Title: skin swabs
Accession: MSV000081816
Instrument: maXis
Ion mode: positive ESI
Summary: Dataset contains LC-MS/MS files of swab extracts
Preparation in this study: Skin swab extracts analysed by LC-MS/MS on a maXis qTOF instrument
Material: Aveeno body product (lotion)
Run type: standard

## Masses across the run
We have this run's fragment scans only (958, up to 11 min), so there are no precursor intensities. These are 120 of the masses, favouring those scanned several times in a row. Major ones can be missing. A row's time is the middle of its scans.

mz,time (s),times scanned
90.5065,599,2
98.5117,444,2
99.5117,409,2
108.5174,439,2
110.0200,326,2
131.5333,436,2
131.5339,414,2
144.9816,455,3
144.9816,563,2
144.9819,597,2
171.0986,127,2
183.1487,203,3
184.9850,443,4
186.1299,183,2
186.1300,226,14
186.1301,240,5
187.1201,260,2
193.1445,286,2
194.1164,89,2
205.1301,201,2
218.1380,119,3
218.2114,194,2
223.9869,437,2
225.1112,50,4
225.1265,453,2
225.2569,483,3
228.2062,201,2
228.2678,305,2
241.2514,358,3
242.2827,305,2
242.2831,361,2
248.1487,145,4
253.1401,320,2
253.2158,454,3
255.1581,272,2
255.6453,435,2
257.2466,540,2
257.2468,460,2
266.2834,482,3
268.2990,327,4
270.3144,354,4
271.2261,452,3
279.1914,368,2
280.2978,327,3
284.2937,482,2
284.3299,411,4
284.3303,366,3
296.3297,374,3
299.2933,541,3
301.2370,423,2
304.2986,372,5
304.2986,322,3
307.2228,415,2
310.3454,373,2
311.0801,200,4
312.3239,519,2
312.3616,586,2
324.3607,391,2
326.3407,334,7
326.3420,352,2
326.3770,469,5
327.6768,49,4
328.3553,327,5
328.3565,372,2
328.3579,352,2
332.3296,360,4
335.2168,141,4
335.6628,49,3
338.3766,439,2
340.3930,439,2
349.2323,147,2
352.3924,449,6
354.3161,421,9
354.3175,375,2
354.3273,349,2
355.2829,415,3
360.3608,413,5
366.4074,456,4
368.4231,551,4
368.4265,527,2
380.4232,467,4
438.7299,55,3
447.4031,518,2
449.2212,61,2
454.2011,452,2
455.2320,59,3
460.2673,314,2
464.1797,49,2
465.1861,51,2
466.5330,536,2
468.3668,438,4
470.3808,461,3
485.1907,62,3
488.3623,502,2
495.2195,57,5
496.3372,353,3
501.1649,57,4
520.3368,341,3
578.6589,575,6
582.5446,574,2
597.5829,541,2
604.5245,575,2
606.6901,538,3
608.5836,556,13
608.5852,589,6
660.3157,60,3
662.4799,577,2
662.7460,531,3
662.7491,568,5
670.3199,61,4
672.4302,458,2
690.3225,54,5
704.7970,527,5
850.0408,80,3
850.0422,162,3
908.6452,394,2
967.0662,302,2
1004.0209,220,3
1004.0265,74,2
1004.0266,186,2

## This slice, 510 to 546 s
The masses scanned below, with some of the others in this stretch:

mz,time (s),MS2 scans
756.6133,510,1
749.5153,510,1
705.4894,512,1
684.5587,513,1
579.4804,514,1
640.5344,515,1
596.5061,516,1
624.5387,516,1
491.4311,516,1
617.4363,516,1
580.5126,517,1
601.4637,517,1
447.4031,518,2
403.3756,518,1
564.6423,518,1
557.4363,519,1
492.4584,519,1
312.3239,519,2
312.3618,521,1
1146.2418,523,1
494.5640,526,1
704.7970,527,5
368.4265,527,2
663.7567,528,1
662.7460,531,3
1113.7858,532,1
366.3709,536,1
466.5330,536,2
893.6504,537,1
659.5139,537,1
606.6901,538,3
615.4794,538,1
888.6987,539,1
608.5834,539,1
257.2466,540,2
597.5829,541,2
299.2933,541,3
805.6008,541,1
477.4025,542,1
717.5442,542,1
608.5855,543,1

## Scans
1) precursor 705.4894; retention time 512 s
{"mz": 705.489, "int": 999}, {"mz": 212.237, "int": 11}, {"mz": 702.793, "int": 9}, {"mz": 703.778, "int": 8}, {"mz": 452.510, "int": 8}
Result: Ion formula probably C36H74KO10+. This ion alone may not settle the call.

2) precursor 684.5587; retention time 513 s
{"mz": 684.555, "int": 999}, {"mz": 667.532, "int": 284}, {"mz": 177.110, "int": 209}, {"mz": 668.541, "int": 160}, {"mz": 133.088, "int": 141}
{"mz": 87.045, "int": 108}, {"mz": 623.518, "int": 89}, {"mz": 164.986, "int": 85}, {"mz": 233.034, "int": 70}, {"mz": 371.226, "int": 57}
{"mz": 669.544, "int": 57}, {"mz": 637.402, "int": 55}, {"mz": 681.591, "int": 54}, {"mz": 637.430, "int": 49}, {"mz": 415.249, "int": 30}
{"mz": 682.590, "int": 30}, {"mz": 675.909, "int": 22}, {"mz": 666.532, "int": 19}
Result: Ion formula probably C36H78NO10+. This ion alone may not settle the call.
Fragment ions: m/z 684.555 C36H78NO10+ precursor; m/z 667.532 C36H75O10+; m/z 415.249 C18H39O10+; m/z 371.226 C16H35O9+; m/z 87.045 C4H7O2+

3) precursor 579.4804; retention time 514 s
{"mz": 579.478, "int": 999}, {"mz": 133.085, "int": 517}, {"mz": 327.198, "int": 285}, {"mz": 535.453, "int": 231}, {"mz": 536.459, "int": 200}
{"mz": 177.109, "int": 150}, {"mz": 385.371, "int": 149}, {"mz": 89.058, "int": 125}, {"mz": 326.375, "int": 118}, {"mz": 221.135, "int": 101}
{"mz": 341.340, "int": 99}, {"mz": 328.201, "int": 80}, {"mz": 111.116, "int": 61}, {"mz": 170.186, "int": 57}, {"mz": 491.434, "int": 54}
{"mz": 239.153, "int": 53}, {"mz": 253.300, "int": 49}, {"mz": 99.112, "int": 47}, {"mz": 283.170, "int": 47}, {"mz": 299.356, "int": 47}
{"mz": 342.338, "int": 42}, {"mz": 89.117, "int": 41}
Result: Ion formula probably C32H67O8+.
Fragment ions: m/z 579.478 C32H67O8+ precursor; m/z 535.453 C30H63O7+; m/z 491.434 C28H59O6+; m/z 385.371 C24H49O3+; m/z 341.340 C22H45O2+; m/z 327.198 C14H31O8+; m/z 111.116 C8H15+
Structure candidates for C32H66O8 [M+H]+, most likely first: CCCCCCCCCCCCCCCCCCOCCOCCOCCOCCOCCOCCOCCO 37%; other 63%

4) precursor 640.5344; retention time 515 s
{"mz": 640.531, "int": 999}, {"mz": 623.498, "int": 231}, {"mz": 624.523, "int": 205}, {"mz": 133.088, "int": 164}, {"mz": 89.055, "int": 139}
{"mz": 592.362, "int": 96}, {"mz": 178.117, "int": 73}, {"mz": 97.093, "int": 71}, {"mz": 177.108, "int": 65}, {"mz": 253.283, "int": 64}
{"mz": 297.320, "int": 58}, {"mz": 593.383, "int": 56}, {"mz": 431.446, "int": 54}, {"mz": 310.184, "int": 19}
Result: Ion formula probably C34H74NO9+. A better scan would help confirm this.

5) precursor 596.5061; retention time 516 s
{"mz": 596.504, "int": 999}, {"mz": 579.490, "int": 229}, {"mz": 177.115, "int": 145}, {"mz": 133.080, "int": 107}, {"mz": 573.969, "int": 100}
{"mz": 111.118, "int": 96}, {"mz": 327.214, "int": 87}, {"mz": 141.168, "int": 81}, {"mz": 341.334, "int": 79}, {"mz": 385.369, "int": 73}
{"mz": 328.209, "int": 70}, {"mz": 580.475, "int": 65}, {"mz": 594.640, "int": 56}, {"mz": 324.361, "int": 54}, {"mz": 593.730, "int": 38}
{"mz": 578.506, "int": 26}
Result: Ion formula C32H70NO8+; adduct and structure open. A better scan would help confirm this.

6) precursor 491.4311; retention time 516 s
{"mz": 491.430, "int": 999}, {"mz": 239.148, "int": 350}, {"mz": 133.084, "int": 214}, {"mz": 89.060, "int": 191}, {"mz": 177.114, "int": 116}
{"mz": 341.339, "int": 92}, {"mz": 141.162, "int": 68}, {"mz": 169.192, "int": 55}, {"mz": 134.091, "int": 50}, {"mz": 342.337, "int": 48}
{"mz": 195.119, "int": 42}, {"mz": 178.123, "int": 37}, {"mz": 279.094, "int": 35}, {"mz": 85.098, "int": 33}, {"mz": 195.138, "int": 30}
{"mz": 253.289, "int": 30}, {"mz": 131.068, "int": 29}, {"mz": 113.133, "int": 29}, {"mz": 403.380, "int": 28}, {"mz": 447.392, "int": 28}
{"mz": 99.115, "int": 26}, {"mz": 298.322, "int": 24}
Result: Ion C28H59O6+, likely [M+H]+ of C28H58O6; structure open.
Fragment ions: m/z 491.430 C28H59O6+ precursor; m/z 403.380 C24H51O4+; m/z 341.339 C22H45O2+; m/z 253.289 C18H37+; m/z 239.148 C10H23O6+; m/z 195.138 C12H19O2+; m/z 141.162 C10H21+; m/z 113.133 C8H17+
Structure candidates for C28H58O6 [M+H]+, most likely first: 2-[2-[2-[2-(2-octadecoxyethoxy)ethoxy]ethoxy]ethoxy]ethanol, CCCCCCCCCCCCCCCCCCOCCOCCOCCOCCOCCO 46%; other 54%

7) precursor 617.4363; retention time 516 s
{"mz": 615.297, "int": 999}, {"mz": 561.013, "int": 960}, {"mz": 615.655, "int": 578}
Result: Ion formula probably C32H66KO8+. This ion alone may not settle the call.

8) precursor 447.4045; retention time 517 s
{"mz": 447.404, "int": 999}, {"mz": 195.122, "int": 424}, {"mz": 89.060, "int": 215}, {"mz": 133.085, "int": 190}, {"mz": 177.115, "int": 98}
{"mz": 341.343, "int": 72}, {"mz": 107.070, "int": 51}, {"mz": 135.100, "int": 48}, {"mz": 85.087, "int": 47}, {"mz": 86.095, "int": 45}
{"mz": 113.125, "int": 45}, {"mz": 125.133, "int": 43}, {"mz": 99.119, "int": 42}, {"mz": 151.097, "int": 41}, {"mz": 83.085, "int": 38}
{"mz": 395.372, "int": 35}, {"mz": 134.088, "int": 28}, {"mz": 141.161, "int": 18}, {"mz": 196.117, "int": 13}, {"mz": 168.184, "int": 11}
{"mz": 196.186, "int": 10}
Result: Fragments with one fitting formula: 135.100 C6H15O3+, 125.133 C9H17+, 107.070 C4H11O3+, 89.060 C4H9O2+, 86.095 C5H12N+, 83.085 C6H11+. Often a marker: 89.060 (polyethylene glycol unit); isomers are possible. No confident formula. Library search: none.

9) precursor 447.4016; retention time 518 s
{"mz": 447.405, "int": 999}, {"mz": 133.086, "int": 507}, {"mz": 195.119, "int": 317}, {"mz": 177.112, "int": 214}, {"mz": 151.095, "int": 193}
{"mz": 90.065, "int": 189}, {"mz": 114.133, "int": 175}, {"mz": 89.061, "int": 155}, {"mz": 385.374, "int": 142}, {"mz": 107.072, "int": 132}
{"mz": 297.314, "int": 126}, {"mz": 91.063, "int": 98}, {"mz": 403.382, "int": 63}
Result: Ion C26H55O5+, likely [M+H]+ of C26H54O5; structure open.
Fragment ions: m/z 447.405 C26H55O5+ precursor; m/z 403.382 C24H51O4+; m/z 297.314 C20H41O+; m/z 151.095 C6H15O4+
Structure candidates for C26H54O5 [M+H]+, most likely first: 2-[2-[2-(2-octadecoxyethoxy)ethoxy]ethoxy]ethanol, CCCCCCCCCCCCCCCCCCOCCOCCOCCOCCO 49%; other 51%

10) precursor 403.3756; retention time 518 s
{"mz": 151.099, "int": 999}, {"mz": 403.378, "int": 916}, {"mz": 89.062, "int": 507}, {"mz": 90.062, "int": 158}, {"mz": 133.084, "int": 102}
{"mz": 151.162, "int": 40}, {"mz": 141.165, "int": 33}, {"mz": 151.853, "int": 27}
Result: Ion formula probably C24H51O4+. A better scan would help confirm this. Much of the strong signal is not assigned to this ion.

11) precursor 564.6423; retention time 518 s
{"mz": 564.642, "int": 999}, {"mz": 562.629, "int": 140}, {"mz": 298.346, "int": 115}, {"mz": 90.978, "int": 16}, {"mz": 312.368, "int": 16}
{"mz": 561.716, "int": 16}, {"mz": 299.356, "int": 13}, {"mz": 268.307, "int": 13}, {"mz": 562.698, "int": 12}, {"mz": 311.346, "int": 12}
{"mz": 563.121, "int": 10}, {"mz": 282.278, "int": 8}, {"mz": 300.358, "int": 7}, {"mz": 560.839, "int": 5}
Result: Formula candidates: C39H82N+, score 0.09. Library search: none.

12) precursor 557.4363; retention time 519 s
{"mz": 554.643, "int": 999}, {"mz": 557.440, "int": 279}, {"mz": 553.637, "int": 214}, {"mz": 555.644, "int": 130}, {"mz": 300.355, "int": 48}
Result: Ion formula probably C30H62NaO7+. This ion alone may not settle the call. Much of the strong signal is not assigned to this ion.

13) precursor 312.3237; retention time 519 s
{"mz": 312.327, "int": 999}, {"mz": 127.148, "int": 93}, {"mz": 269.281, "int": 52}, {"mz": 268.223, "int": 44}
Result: Ion formula probably C20H42NO+.
Fragment ions: m/z 312.327 C20H42NO+ precursor; m/z 269.281 C18H37O+; m/z 127.148 C9H19+

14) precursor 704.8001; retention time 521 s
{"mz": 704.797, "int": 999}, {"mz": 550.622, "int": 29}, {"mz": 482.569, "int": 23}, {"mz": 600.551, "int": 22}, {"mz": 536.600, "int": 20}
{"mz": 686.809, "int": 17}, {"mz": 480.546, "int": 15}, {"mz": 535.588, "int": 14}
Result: Ion formula probably C49H102N+.

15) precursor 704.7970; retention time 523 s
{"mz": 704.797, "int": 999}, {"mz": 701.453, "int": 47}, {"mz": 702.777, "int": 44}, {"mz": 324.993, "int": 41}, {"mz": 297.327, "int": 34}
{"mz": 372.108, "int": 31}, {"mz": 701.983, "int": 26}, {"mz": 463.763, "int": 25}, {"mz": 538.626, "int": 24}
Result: Ion formula probably C49H102N+. A better scan would help confirm this.

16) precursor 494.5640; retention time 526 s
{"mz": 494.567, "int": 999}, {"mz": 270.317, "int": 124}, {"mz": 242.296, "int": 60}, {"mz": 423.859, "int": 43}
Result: Tentatively Dihexadecyldimethylammonium, CCCCCCCCCCCCCCCC[N+](C)(C)CCCCCCCCCCCCCCCC or a related isomer (C34H72N, [M]+). Class: Organonitrogen compounds.
Fragment ions: m/z 494.567 C34H72N+ precursor; m/z 270.317 C18H40N+

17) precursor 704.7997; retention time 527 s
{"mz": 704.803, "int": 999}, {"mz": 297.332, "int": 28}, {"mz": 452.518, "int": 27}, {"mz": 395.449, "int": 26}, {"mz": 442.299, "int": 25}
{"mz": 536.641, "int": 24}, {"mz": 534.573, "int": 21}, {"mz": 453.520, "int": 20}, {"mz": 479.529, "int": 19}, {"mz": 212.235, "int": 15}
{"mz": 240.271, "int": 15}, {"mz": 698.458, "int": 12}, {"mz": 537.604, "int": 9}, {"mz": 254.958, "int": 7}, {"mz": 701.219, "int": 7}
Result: Ion formula probably C49H102N+. A better scan would help confirm this.

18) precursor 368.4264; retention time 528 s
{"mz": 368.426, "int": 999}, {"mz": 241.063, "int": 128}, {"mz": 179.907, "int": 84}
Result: Ion formula probably C25H54N+. A better scan would help confirm this.

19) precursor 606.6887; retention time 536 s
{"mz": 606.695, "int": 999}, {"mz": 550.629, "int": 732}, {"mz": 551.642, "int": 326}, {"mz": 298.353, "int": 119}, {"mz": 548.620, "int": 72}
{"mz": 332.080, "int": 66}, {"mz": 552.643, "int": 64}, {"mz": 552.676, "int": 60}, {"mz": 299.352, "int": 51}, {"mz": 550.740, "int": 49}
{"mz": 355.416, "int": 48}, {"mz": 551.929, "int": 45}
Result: Ion formula probably C42H88N+.
Fragment ions: m/z 606.695 C42H88N+ precursor; m/z 550.629 C38H80N+
Structure candidates for C42H88N [M]+, most likely first: ethyl-(2-methylpropyl)-dioctadecylazanium, CCCCCCCCCCCCCCCCCC[N+](CC)(CCCCCCCCCCCCCCCCCC)CC(C)C 10%; tributyl(triacontyl)azanium, CCCCCCCCCCCCCCCCCCCCCCCCCCCCCC[N+](CCCC)(CCCC)CCCC 5%; other 85%

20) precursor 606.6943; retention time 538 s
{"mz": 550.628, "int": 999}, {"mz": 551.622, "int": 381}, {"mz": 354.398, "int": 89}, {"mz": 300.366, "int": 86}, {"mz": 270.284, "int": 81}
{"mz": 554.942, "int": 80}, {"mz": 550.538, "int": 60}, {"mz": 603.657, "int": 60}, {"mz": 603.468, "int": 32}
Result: Ion formula probably C42H88N+. A better scan would help confirm this.
Fragment ions: m/z 550.628 C38H80N+

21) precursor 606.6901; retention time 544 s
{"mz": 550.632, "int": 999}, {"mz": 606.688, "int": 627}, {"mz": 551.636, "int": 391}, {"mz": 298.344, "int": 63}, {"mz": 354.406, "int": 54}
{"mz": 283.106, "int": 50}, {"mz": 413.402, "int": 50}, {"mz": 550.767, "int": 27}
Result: Ion formula probably C42H88N+.
Fragment ions: m/z 606.688 C42H88N+ precursor; m/z 550.632 C38H80N+; m/z 354.406 C24H52N+; m/z 298.344 C20H44N+
Structure candidates for C42H88N [M]+, most likely first: ethyl-(2-methylpropyl)-dioctadecylazanium, CCCCCCCCCCCCCCCCCC[N+](CC)(CCCCCCCCCCCCCCCCCC)CC(C)C 14%; other 86%

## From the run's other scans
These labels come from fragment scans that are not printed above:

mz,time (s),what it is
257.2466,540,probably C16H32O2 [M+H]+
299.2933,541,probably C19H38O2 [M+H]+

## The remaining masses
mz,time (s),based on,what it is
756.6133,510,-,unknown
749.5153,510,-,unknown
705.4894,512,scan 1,tentatively C36H74KO10+
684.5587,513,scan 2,tentatively C36H78NO10+
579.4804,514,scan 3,tentatively C32H67O8+
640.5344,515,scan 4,tentatively C34H74NO9+
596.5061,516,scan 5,probably C32H70NO8+
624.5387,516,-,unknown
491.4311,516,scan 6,probably C28H58O6 [M+H]+
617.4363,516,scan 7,tentatively C32H66KO8+
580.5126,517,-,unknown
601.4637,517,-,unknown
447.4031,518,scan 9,probably C26H54O5 [M+H]+
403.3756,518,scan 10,tentatively C24H51O4+ (the spectrum may be mixed)
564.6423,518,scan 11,unknown
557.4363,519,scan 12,tentatively C30H62NaO7+ (the spectrum may be mixed)
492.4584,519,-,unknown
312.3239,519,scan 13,tentatively C20H42NO+
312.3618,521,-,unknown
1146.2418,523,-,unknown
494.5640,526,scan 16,"tentatively Dihexadecyldimethylammonium or an isomer, C34H72N [M]+, usually a lab contaminant"
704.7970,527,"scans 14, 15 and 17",tentatively C49H102N+
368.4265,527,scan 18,tentatively C25H54N+
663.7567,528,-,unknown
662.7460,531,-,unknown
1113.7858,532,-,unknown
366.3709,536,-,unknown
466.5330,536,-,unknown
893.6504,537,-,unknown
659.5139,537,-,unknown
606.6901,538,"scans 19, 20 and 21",tentatively C42H88N+
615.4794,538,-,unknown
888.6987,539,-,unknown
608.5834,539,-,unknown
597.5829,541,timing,probably [2M+H]+ of the molecule that gives 299.2933 (C19H38O2)
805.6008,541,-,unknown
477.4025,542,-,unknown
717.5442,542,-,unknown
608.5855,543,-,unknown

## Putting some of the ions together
- At 541 s, 2 masses probably come from one molecule, C19H38O2: 299.2933 [M+H]+ and 597.5829 [2M+H]+.